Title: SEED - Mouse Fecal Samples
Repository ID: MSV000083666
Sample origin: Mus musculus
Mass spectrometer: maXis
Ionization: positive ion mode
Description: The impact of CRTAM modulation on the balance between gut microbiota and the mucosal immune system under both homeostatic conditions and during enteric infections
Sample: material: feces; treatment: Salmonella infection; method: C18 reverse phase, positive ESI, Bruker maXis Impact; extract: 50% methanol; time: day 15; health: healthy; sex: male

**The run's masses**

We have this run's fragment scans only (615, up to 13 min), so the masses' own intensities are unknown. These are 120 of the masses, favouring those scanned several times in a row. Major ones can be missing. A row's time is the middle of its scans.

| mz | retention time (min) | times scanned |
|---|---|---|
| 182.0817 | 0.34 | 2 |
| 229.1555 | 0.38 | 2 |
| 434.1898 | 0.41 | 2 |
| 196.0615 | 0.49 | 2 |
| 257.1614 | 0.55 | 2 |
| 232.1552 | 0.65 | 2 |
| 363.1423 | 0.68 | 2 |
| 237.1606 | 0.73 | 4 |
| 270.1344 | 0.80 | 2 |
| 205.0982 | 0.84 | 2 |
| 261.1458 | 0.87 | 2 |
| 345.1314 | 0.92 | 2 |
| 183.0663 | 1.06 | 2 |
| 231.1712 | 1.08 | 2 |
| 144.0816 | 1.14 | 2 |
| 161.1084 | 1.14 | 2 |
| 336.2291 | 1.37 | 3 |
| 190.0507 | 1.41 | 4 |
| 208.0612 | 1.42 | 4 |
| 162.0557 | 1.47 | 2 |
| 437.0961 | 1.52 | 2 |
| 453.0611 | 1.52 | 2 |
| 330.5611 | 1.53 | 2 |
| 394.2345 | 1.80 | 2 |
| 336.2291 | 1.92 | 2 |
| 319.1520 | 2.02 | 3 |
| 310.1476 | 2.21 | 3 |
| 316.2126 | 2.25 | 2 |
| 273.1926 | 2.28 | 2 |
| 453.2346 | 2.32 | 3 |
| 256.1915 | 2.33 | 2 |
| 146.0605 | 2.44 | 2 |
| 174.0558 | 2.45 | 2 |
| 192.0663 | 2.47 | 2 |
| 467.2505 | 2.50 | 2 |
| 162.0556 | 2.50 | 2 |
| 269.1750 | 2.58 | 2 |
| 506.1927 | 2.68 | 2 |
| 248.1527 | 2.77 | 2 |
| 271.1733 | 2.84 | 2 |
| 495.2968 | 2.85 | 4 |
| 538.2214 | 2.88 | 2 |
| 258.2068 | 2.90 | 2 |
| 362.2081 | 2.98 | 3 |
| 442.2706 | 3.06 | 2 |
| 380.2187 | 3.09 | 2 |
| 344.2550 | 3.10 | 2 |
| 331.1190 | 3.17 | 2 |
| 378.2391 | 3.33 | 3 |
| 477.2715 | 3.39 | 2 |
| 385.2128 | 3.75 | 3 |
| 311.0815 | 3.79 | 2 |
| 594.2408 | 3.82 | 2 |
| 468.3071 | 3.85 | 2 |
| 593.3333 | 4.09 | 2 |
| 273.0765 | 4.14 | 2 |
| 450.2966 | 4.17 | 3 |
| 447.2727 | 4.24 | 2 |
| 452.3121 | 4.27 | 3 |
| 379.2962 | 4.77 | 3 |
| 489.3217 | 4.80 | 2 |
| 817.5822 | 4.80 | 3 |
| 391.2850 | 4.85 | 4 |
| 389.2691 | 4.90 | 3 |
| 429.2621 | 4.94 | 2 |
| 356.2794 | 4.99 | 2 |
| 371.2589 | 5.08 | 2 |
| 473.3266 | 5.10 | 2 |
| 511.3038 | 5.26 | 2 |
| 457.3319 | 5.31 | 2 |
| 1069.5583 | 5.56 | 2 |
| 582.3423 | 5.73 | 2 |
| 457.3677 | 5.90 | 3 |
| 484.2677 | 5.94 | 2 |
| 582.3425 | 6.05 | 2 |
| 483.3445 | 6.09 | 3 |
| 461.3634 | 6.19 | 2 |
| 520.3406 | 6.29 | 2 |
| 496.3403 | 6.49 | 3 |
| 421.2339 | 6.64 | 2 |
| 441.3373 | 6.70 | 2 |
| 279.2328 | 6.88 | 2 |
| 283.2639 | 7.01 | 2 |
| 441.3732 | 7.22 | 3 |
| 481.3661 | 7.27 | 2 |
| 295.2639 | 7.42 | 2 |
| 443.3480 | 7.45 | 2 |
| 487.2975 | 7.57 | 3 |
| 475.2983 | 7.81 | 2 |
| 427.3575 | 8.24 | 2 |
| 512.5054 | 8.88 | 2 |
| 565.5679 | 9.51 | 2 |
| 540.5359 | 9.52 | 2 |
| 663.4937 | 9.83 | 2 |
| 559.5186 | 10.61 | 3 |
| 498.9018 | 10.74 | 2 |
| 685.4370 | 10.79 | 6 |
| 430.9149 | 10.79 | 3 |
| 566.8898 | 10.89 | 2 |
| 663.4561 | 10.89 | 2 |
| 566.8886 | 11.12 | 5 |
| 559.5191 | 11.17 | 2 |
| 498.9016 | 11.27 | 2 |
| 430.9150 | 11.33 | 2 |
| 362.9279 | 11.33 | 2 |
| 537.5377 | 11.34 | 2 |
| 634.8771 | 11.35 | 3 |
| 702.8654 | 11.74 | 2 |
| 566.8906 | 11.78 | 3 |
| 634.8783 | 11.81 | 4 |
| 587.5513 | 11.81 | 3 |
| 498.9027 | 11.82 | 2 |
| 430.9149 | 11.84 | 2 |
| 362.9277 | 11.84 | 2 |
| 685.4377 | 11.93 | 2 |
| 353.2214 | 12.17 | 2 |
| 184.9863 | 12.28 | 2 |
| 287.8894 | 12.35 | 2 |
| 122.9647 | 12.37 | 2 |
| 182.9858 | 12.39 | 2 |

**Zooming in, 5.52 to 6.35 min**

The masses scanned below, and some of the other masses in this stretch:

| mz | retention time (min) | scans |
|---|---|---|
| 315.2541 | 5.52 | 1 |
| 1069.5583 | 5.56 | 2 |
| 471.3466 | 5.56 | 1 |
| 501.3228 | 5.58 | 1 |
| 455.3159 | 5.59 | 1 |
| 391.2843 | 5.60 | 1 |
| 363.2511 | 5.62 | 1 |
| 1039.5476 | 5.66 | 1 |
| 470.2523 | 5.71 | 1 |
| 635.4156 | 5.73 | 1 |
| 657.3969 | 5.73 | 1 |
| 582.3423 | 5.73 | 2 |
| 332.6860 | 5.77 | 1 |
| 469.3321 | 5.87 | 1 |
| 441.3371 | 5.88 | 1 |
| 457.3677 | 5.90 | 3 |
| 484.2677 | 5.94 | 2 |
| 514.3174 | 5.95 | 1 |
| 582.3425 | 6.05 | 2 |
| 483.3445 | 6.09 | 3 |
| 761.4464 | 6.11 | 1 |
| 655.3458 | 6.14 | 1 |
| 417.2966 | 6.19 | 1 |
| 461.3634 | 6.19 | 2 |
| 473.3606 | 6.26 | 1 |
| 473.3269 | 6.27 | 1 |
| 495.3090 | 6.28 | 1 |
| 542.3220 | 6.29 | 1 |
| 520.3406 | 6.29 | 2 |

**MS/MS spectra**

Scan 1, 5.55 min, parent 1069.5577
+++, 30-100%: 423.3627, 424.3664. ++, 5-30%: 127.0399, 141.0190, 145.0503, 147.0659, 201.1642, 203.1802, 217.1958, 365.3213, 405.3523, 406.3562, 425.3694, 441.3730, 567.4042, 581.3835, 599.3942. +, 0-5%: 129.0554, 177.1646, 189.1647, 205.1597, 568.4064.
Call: [M+H]+ of C54H84O21; probably Soyasaponin bg, CC1=C(O)C(=O)CC(OC2CC(C)(C)CC3C4=CCC5C6(C)CCC(OC7OC(C(=O)O)C(O)C(O)C7OC7OC(CO)C(O)C(O)C7OC7OC(C)C(O)C(O)C7O)C(C)(CO)C6CCC5(C)C4(C)CCC23C)O1 or a near isomer.
Fragment ions: 127.0399 = C6H7O3+ | 129.0554 = C6H9O3+ | 141.0190 = C6H5O4+ | 145.0503 = C6H9O4+ | 147.0659 = C6H11O4+ | 177.1646 = C13H21+ | 189.1647 = C14H21+ | 201.1642 = C15H21+ | 203.1802 = C15H23+ | 217.1958 = C16H25+ | 365.3213 = C27H41+ | 405.3523 = C30H45+ | 423.3627 = C30H47O+ | 441.3730 = C30H49O2+ | 599.3942 = C36H55O7+

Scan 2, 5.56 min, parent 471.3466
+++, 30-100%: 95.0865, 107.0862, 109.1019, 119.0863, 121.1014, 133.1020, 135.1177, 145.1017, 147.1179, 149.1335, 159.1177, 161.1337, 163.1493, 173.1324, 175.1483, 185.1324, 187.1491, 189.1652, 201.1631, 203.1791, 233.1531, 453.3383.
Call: The ion is C30H47O4+.
Ranked candidates for C30H46O4 [M+H]+: C=C(C)C1CCC2(C(=O)O)CCC3(C)C(CCC4C5(C)CCC(=O)C(C)(C)C5C(O)CC43C)C12 (0.20) | Zizyberanalic acid, C=C(C)C1CCC2(C(=O)O)CCC3(C)C(CCC4C5(C)C(C=O)C(O)C(C)(C)C5CCC43C)C12 (0.03) | something else (0.77)
Fragment ions: 95.0865 = C7H11+ | 107.0862 = C8H11+ | 109.1019 = C8H13+ | 119.0863 = C9H11+ | 121.1014 = C9H13+ | 133.1020 = C10H13+ | 135.1177 = C10H15+ | 145.1017 = C11H13+ | 147.1179 = C11H15+ | 149.1335 = C11H17+ | 159.1177 = C12H15+ | 161.1337 = C12H17+ | 163.1493 = C12H19+ | 173.1324 = C13H17+ | 175.1483 = C13H19+ | 185.1324 = C14H17+ | 187.1491 = C14H19+ | 189.1652 = C14H21+ | 453.3383 = C30H45O3+ (loss of H2O)

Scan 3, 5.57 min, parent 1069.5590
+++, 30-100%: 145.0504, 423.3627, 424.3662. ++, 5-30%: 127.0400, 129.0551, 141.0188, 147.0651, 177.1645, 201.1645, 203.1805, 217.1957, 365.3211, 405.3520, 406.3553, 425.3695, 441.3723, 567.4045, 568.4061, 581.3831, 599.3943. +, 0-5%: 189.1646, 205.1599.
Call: [M+H]+ of C54H84O21; probably Soyasaponin bg, CC1=C(O)C(=O)CC(OC2CC(C)(C)CC3C4=CCC5C6(C)CCC(OC7OC(C(=O)O)C(O)C(O)C7OC7OC(CO)C(O)C(O)C7OC7OC(C)C(O)C(O)C7O)C(C)(CO)C6CCC5(C)C4(C)CCC23C)O1 or a near isomer.
Fragment ions: 127.0400 = C6H7O3+ | 129.0551 = C6H9O3+ | 141.0188 = C6H5O4+ | 145.0504 = C6H9O4+ | 147.0651 = C6H11O4+ | 177.1645 = C13H21+ | 189.1646 = C14H21+ | 201.1645 = C15H21+ | 203.1805 = C15H23+ | 205.1599 = C14H21O+ | 217.1957 = C16H25+ | 365.3211 = C27H41+ | 405.3520 = C30H45+ | 423.3627 = C30H47O+ | 441.3723 = C30H49O2+ | 599.3943 = C36H55O7+

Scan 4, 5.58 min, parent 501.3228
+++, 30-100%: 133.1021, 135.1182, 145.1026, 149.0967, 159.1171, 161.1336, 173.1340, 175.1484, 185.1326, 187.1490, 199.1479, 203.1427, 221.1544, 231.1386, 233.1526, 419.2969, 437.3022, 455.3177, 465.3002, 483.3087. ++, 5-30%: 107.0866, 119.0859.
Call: The ion is C30H45O6+.
Fragment ions: 107.0866 = C8H11+ | 119.0859 = C9H11+ | 133.1021 = C10H13+ | 135.1182 = C10H15+ | 145.1026 = C11H13+ | 149.0967 = C10H13O+ | 159.1171 = C12H15+ | 161.1336 = C12H17+ | 173.1340 = C13H17+ | 175.1484 = C13H19+ | 185.1326 = C14H17+ | 187.1490 = C14H19+ | 199.1479 = C15H19+ | 203.1427 = C14H19O+ | 221.1544 = C14H21O2+ | 231.1386 = C15H19O2+ | 419.2969 = C29H39O2+ | 455.3177 = C29H43O4+ (loss of CH2O2) | 465.3002 = C30H41O4+ (loss of 2 H2O)

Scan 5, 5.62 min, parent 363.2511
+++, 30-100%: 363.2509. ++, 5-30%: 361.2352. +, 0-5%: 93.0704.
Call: Ion formula probably C20H36NaO4+. This ion alone may not settle the call.

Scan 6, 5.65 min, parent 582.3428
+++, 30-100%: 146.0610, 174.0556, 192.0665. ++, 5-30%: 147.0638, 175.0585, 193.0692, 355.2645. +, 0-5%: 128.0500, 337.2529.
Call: Likely formula C34H47NO7 ([M+H]+, ion C34H48NO7+). Likely class: Steroids and steroid derivatives. This scan alone may not settle the call.
Ranked candidates for C34H47NO7 [M+H]+: CC(CCC(=O)O)C1CCC2C3C(O)CC4CC(OC(=O)CC5C(=O)Nc6ccccc65)CCC4(C)C3CC(O)C12C (in silico) (0.15) | something else (0.85)
Fragment ions: 146.0610 = C9H8NO+ | 174.0556 = C10H8NO2+ | 192.0665 = C10H10NO3+ | 355.2645 = C24H35O2+

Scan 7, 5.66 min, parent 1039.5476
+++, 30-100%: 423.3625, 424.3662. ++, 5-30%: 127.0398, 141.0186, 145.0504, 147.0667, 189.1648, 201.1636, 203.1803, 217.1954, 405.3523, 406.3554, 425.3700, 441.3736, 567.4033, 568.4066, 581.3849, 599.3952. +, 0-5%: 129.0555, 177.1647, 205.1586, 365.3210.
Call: [M+H]+ of C53H82O20; probably 3-Rha(1-2)Ara(1-2)GluA-22-DDMP Soyasaponenol B (NMR), CC1=C(O)C(=O)CC(OC2CC(C)(C)CC3C4=CCC5C6(C)CCC(OC7OC(C(=O)O)C(O)C(O)C7OC7OCC(O)C(O)C7OC7OC(C)C(O)C(O)C7O)C(C)(CO)C6CCC5(C)C4(C)CCC23C)O1 or a near isomer.
Fragment ions: 127.0398 = C6H7O3+ | 129.0555 = C6H9O3+ | 141.0186 = C6H5O4+ | 145.0504 = C6H9O4+ | 147.0667 = C6H11O4+ | 189.1648 = C14H21+ | 201.1636 = C15H21+ | 203.1803 = C15H23+ | 217.1954 = C16H25+ | 365.3210 = C27H41+ | 405.3523 = C30H45+ | 423.3625 = C30H47O+ | 441.3736 = C30H49O2+ | 581.3849 = C36H53O6+ | 599.3952 = C36H55O7+

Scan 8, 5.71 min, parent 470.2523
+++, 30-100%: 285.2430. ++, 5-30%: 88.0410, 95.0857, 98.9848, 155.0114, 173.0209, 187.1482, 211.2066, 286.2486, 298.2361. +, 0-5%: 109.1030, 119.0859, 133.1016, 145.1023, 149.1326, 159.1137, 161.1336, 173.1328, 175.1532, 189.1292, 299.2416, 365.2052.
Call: The ion is C20H41NO9P+.
Fragment ions: 88.0410 = C3H6NO2+ | 95.0857 = C7H11+ | 98.9848 = H4O4P+ | 155.0114 = C3H8O5P+ | 173.0209 = C3H10O6P+ | 173.1328 = C13H17+ | 187.1482 = C14H19+ | 211.2066 = C14H27O+ | 285.2430 = C17H33O3+ (loss of C3H8NO6P)

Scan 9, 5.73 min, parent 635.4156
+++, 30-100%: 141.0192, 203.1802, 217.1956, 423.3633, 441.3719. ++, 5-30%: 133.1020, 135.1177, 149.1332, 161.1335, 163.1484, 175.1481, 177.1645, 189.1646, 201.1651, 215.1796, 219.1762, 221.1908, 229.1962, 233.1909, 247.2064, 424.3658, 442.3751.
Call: Likely formula C36H58O9 ([M+H]+, ion C36H59O9+).
Ranked candidates for C36H58O9 [M+H]+: soyasapogenol B 3-O-beta-glucuronide, CC1(C)CC(O)C2(C)CCC3(C)C(=CCC4C5(C)CCC(OC6OC(C(=O)O)C(O)C(O)C6O)C(C)(CO)C5CCC43C)C2C1 (0.17) | something else (0.83)
Fragment ions: 133.1020 = C10H13+ | 135.1177 = C10H15+ | 141.0192 = C6H5O4+ | 149.1332 = C11H17+ | 161.1335 = C12H17+ | 163.1484 = C12H19+ | 175.1481 = C13H19+ | 177.1645 = C13H21+ | 189.1646 = C14H21+ | 201.1651 = C15H21+ | 203.1802 = C15H23+ | 215.1796 = C16H23+ | 217.1956 = C16H25+ | 219.1762 = C15H23O+ | 221.1908 = C15H25O+ | 229.1962 = C17H25+ | 233.1909 = C16H25O+ | 247.2064 = C17H27O+ | 423.3633 = C30H47O+

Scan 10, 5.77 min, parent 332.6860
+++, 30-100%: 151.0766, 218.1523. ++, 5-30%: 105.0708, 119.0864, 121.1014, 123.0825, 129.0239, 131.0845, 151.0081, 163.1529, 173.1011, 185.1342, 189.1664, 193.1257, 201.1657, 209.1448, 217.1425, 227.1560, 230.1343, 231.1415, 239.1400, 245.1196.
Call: Small ions: 121.1014 C9H13+, 119.0864 C9H11+, 105.0708 C8H9+. No confident formula. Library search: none.

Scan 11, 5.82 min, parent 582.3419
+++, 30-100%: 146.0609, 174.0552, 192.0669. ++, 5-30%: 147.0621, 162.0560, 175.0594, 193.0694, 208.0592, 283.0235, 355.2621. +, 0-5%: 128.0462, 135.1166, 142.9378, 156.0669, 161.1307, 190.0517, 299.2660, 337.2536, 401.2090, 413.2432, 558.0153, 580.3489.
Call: Likely formula C34H47NO7 ([M+H]+, ion C34H48NO7+). Likely class: Steroids and steroid derivatives. This scan alone may not settle the call.
Ranked candidates for C34H47NO7 [M+H]+: CC(CCC(=O)O)C1CCC2C3C(O)CC4CC(OC(=O)CC5C(=O)Nc6ccccc65)CCC4(C)C3CC(O)C12C (in silico) (0.13) | something else (0.87)
Fragment ions: 146.0609 = C9H8NO+ | 162.0560 = C9H8NO2+ | 174.0552 = C10H8NO2+ | 192.0669 = C10H10NO3+

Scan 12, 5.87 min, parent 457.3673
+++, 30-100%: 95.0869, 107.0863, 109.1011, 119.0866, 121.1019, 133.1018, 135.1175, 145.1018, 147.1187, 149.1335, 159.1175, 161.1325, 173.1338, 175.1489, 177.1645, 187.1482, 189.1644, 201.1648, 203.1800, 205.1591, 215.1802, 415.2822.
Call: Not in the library, but it fragments like Soyaspongenol C (CC1(C)C=CC2(C)CCC3(C)C(=CCC4C5(C)CCC(O)C(C)(CO)C5CCC43C)C2C1) offset by +15.9949 = +O. That gives C30H48O3 ([M+H]+). Suggests an extra oxygen (hydroxylated or oxidized form). The formula is firmer than the structure.
Fragment ions: 95.0869 = C7H11+ | 107.0863 = C8H11+ | 109.1011 = C8H13+ | 119.0866 = C9H11+ | 121.1019 = C9H13+ | 133.1018 = C10H13+ | 135.1175 = C10H15+ | 145.1018 = C11H13+ | 147.1187 = C11H15+ | 149.1335 = C11H17+ | 159.1175 = C12H15+ | 161.1325 = C12H17+ | 173.1338 = C13H17+ | 175.1489 = C13H19+ | 177.1645 = C13H21+ | 187.1482 = C14H19+ | 189.1644 = C14H21+ | 201.1648 = C15H21+ | 203.1800 = C15H23+ | 205.1591 = C14H21O+ | 215.1802 = C16H23+

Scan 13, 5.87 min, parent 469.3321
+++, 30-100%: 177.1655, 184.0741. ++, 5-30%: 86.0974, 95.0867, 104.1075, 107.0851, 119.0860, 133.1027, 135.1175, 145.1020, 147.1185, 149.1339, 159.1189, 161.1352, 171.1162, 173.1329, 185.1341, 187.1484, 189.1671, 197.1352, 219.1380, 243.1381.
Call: Small ions: 149.1339 C11H17+, 147.1185 C11H15+, 145.1020 C11H13+, 135.1175 C10H15+, 133.1027 C10H13+, 119.0860 C9H11+, 104.1075 C5H14NO+, 95.0867 C7H11+, 86.0974 C5H12N+. Possible markers: 104.1075 (choline). No confident formula. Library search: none.

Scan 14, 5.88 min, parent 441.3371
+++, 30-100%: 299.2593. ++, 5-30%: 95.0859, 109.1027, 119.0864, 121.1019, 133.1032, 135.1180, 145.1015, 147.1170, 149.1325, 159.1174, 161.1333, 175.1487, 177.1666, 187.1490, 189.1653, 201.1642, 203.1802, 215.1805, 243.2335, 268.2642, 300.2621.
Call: The ion is C29H45O3+.
Fragment ions: 95.0859 = C7H11+ | 109.1027 = C8H13+ | 119.0864 = C9H11+ | 121.1019 = C9H13+ | 135.1180 = C10H15+ | 145.1015 = C11H13+ | 147.1170 = C11H15+ | 149.1325 = C11H17+ | 159.1174 = C12H15+ | 161.1333 = C12H17+ | 175.1487 = C13H19+ | 187.1490 = C14H19+ | 189.1653 = C14H21+ | 201.1642 = C15H21+ | 203.1802 = C15H23+ | 215.1805 = C16H23+ | 243.2335 = C15H31O2+ (loss of C14H14O) | 299.2593 = C18H35O3+ (loss of C11H10)

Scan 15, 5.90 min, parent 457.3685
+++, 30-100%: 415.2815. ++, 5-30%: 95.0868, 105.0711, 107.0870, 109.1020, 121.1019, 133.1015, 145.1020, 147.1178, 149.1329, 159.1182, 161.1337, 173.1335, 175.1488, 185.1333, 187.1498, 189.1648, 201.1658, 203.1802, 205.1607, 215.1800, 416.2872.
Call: Ion formula probably C30H49O3+.
Ranked candidates for C30H48O3 [M+H]+: CC(CCC(=O)OC1CCCCC1)C1CCC2C3CC=C4CC(O)CCC4(C)C3CCC12C (0.13) | CC(CCC(=O)OC1CCCCC1)C1C(O)CC2C3CC=C4CCCCC4(C)C3CCC21C (0.04) | something else (0.83)
Fragment ions: 95.0868 = C7H11+ | 105.0711 = C8H9+ | 107.0870 = C8H11+ | 109.1020 = C8H13+ | 121.1019 = C9H13+ | 133.1015 = C10H13+ | 145.1020 = C11H13+ | 147.1178 = C11H15+ | 149.1329 = C11H17+ | 159.1182 = C12H15+ | 161.1337 = C12H17+ | 173.1335 = C13H17+ | 175.1488 = C13H19+ | 185.1333 = C14H17+ | 187.1498 = C14H19+ | 189.1648 = C14H21+ | 201.1658 = C15H21+ | 203.1802 = C15H23+ | 205.1607 = C14H21O+ | 215.1800 = C16H23+

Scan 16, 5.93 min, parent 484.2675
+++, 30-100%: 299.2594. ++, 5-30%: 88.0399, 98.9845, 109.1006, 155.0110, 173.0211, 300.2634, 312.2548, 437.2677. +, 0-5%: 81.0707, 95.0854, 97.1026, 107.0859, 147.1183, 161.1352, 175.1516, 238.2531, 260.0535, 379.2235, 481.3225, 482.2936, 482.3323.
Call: Tentatively the lipid LPS 15:0 (C21H42NO9P, [M+H]+).
Fragment ions: 88.0399 = C3H6NO2+ | 95.0854 = C7H11+ | 98.9845 = H4O4P+ | 155.0110 = C3H8O5P+ | 173.0211 = C3H10O6P+ | 299.2594 = C18H35O3+ (loss of C3H8NO6P) | 312.2548 = C18H34NO3+ (loss of C3H9O6P)

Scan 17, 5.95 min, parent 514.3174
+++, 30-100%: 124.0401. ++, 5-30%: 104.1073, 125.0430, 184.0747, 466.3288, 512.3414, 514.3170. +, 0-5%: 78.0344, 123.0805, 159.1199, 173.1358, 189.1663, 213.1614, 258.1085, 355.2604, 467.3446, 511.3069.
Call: Likely formula C30H43NO6 ([M+H]+, ion C30H44NO6+). Likely class: Steroids and steroid derivatives. This scan alone may not settle the call.
Ranked candidates for C30H43NO6 [M+H]+: CC(CCC(=O)O)C1CCC2C3C(O)CC4CC(OC(=O)c5ccncc5)CCC4(C)C3CC(O)C12C (0.29) | CC(CCC(=O)O)C1CCC2C3C(O)CC4CC(OC(=O)c5cccnc5)CCC4(C)C3CC(O)C12C (in silico) (0.05) | CC(CCC(=O)OC(=O)c1ccccn1)C1CCC2C3C(O)CC4CC(O)CCC4(C)C3CC(O)C12C (0.03) | something else (0.63)
Fragment ions: 104.1073 = C5H14NO+ | 124.0401 = C6H6NO2+ | 514.3170 = C30H44NO6+ (precursor)

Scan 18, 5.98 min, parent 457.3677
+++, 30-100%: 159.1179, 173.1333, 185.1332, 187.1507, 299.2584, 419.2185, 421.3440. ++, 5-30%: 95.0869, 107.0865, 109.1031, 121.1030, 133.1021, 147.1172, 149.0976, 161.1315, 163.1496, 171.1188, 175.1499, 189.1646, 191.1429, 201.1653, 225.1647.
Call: Likely formula C30H48O3 ([M+H]+, ion C30H49O3+).
Fragment ions: 95.0869 = C7H11+ | 107.0865 = C8H11+ | 121.1030 = C9H13+ | 133.1021 = C10H13+ | 147.1172 = C11H15+ | 149.0976 = C10H13O+ | 159.1179 = C12H15+ | 163.1496 = C12H19+ | 171.1188 = C13H15+ | 173.1333 = C13H17+ | 175.1499 = C13H19+ | 185.1332 = C14H17+ | 189.1646 = C14H21+ | 191.1429 = C13H19O+ | 201.1653 = C15H21+ | 225.1647 = C17H21+ | 299.2584 = C18H35O3+ (loss of C12H14)

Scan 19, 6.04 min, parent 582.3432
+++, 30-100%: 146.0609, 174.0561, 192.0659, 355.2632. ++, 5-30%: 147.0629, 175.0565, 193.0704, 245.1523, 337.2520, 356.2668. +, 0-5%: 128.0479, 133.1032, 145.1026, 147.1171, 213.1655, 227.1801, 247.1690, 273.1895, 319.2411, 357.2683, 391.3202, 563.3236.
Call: Likely formula C34H47NO7 ([M+H]+, ion C34H48NO7+). Likely class: Steroids and steroid derivatives. This scan alone may not settle the call.
Ranked candidates for C34H47NO7 [M+H]+: CC(CCC(=O)O)C1CCC2C3C(O)CC4CC(OC(=O)CC5C(=O)Nc6ccccc65)CCC4(C)C3CC(O)C12C (in silico) (0.13) | something else (0.87)
Fragment ions: 146.0609 = C9H8NO+ | 174.0561 = C10H8NO2+ | 192.0659 = C10H10NO3+ | 227.1801 = C17H23+ | 247.1690 = C16H23O2+ | 355.2632 = C24H35O2+

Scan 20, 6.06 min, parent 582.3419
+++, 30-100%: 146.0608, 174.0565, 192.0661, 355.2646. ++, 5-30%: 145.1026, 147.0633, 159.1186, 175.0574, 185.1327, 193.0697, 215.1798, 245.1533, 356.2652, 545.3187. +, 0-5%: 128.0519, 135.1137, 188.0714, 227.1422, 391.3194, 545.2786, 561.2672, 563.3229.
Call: Likely formula C34H47NO7 ([M+H]+, ion C34H48NO7+). Likely class: Steroids and steroid derivatives. This scan alone may not settle the call.
Ranked candidates for C34H47NO7 [M+H]+: CC(CCC(=O)O)C1CCC2C3C(O)CC4CC(OC(=O)CC5C(=O)Nc6ccccc65)CCC4(C)C3CC(O)C12C (in silico) (0.13) | something else (0.87)
Fragment ions: 145.1026 = C11H13+ | 146.0608 = C9H8NO+ | 159.1186 = C12H15+ | 174.0565 = C10H8NO2+ | 185.1327 = C14H17+ | 192.0661 = C10H10NO3+ | 215.1798 = C16H23+ | 245.1533 = C16H21O2+ | 355.2646 = C24H35O2+ | 545.3187 = C34H43NO5+•

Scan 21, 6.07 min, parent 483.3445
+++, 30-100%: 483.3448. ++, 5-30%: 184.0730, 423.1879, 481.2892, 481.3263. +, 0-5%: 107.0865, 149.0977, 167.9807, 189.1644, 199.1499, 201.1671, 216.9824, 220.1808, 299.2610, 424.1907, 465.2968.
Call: Small ions: 149.0977 C10H13O+, 107.0865 C8H11+. No confident formula. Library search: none.

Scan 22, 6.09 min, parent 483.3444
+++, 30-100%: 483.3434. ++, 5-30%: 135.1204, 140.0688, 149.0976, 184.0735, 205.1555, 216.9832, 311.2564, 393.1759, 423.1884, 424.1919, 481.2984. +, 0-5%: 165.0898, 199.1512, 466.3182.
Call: Mass differences fit NH3 to 466.3182. Small ions: 149.0976 C10H13O+. No confident formula. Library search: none.

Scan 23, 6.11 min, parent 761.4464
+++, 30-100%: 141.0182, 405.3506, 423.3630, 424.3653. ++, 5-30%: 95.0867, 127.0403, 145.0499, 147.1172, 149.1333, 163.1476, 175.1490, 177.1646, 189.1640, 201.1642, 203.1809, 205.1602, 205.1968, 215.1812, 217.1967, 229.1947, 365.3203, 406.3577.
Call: Ion formula probably C42H65O12+.
Fragment ions: 95.0867 = C7H11+ | 127.0403 = C6H7O3+ | 141.0182 = C6H5O4+ | 145.0499 = C6H9O4+ | 147.1172 = C11H15+ | 149.1333 = C11H17+ | 175.1490 = C13H19+ | 177.1646 = C13H21+ | 189.1640 = C14H21+ | 201.1642 = C15H21+ | 203.1809 = C15H23+ | 205.1602 = C14H21O+ | 205.1968 = C15H25+ | 215.1812 = C16H23+ | 217.1967 = C16H25+ | 229.1947 = C17H25+ | 365.3203 = C27H41+ | 423.3630 = C30H47O+

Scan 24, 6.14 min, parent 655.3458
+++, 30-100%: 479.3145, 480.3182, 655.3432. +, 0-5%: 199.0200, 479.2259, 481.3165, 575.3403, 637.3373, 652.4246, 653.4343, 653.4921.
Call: Mass differences fit C6H8O6 to 479.3145. Candidate ion formulas, none certain: C32H51N2O12+, score 0.23. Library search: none.

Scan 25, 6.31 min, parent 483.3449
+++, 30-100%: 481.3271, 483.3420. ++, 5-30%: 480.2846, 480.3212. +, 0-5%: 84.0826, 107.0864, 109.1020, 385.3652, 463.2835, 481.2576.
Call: Small ions: 109.1020 C8H13+, 107.0864 C8H11+. No confident formula. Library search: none.

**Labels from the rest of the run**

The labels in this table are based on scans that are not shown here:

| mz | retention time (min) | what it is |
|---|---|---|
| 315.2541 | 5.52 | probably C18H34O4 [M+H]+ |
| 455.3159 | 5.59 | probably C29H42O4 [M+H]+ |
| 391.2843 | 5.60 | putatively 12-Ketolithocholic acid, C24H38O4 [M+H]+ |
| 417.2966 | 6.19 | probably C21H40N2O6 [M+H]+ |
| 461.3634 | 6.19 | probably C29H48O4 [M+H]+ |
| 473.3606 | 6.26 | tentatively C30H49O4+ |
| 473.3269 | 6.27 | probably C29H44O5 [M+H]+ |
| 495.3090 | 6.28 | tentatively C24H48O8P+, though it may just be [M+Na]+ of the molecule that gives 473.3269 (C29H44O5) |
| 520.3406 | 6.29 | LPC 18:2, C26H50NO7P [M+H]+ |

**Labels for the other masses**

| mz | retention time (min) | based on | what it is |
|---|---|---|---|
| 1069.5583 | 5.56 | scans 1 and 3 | likely Soyasaponin bg or an isomer, C54H84O21 [M+H]+ |
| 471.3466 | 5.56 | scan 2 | C30H47O4+ |
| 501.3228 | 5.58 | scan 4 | C30H45O6+ |
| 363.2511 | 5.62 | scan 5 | tentatively C20H36NaO4+ |
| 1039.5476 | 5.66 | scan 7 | likely 3-Rha(1-2)Ara(1-2)GluA-22-DDMP Soyasaponenol B (NMR) or an isomer, C53H82O20 [M+H]+ |
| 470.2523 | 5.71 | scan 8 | C20H41NO9P+ |
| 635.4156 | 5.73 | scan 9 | probably C36H58O9 [M+H]+ |
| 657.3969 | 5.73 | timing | probably [M+Na]+ of the molecule that gives 635.4156 (C36H58O9) |
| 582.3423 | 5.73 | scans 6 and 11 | probably C34H47NO7 [M+H]+ |
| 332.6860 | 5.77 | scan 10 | unassigned |
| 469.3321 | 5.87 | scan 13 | unassigned |
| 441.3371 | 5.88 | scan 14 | C29H45O3+ |
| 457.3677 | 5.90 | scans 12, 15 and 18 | probably C30H48O3 [M+H]+ |
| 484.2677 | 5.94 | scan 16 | tentatively LPS 15:0, C21H42NO9P [M+H]+ |
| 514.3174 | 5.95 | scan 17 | probably C30H43NO6 [M+H]+ |
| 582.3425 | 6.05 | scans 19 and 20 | probably C34H47NO7 [M+H]+ |
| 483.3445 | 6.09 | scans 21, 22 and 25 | unassigned |
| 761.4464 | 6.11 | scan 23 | tentatively C42H65O12+ |
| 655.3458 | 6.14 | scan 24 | unassigned |
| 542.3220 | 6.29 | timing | probably [M+Na]+ of the molecule that gives 520.3406 (LPC 18:2) |

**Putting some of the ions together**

- At 5.73 min, 2 masses probably come from one molecule, C36H58O9: 635.4156 [M+H]+ and 657.3969 [M+Na]+.
- At 6.29 min, 2 masses probably come from one molecule, LPC 18:2 (C26H50NO7P): 520.3406 [M+H]+ and 542.3220 [M+Na]+.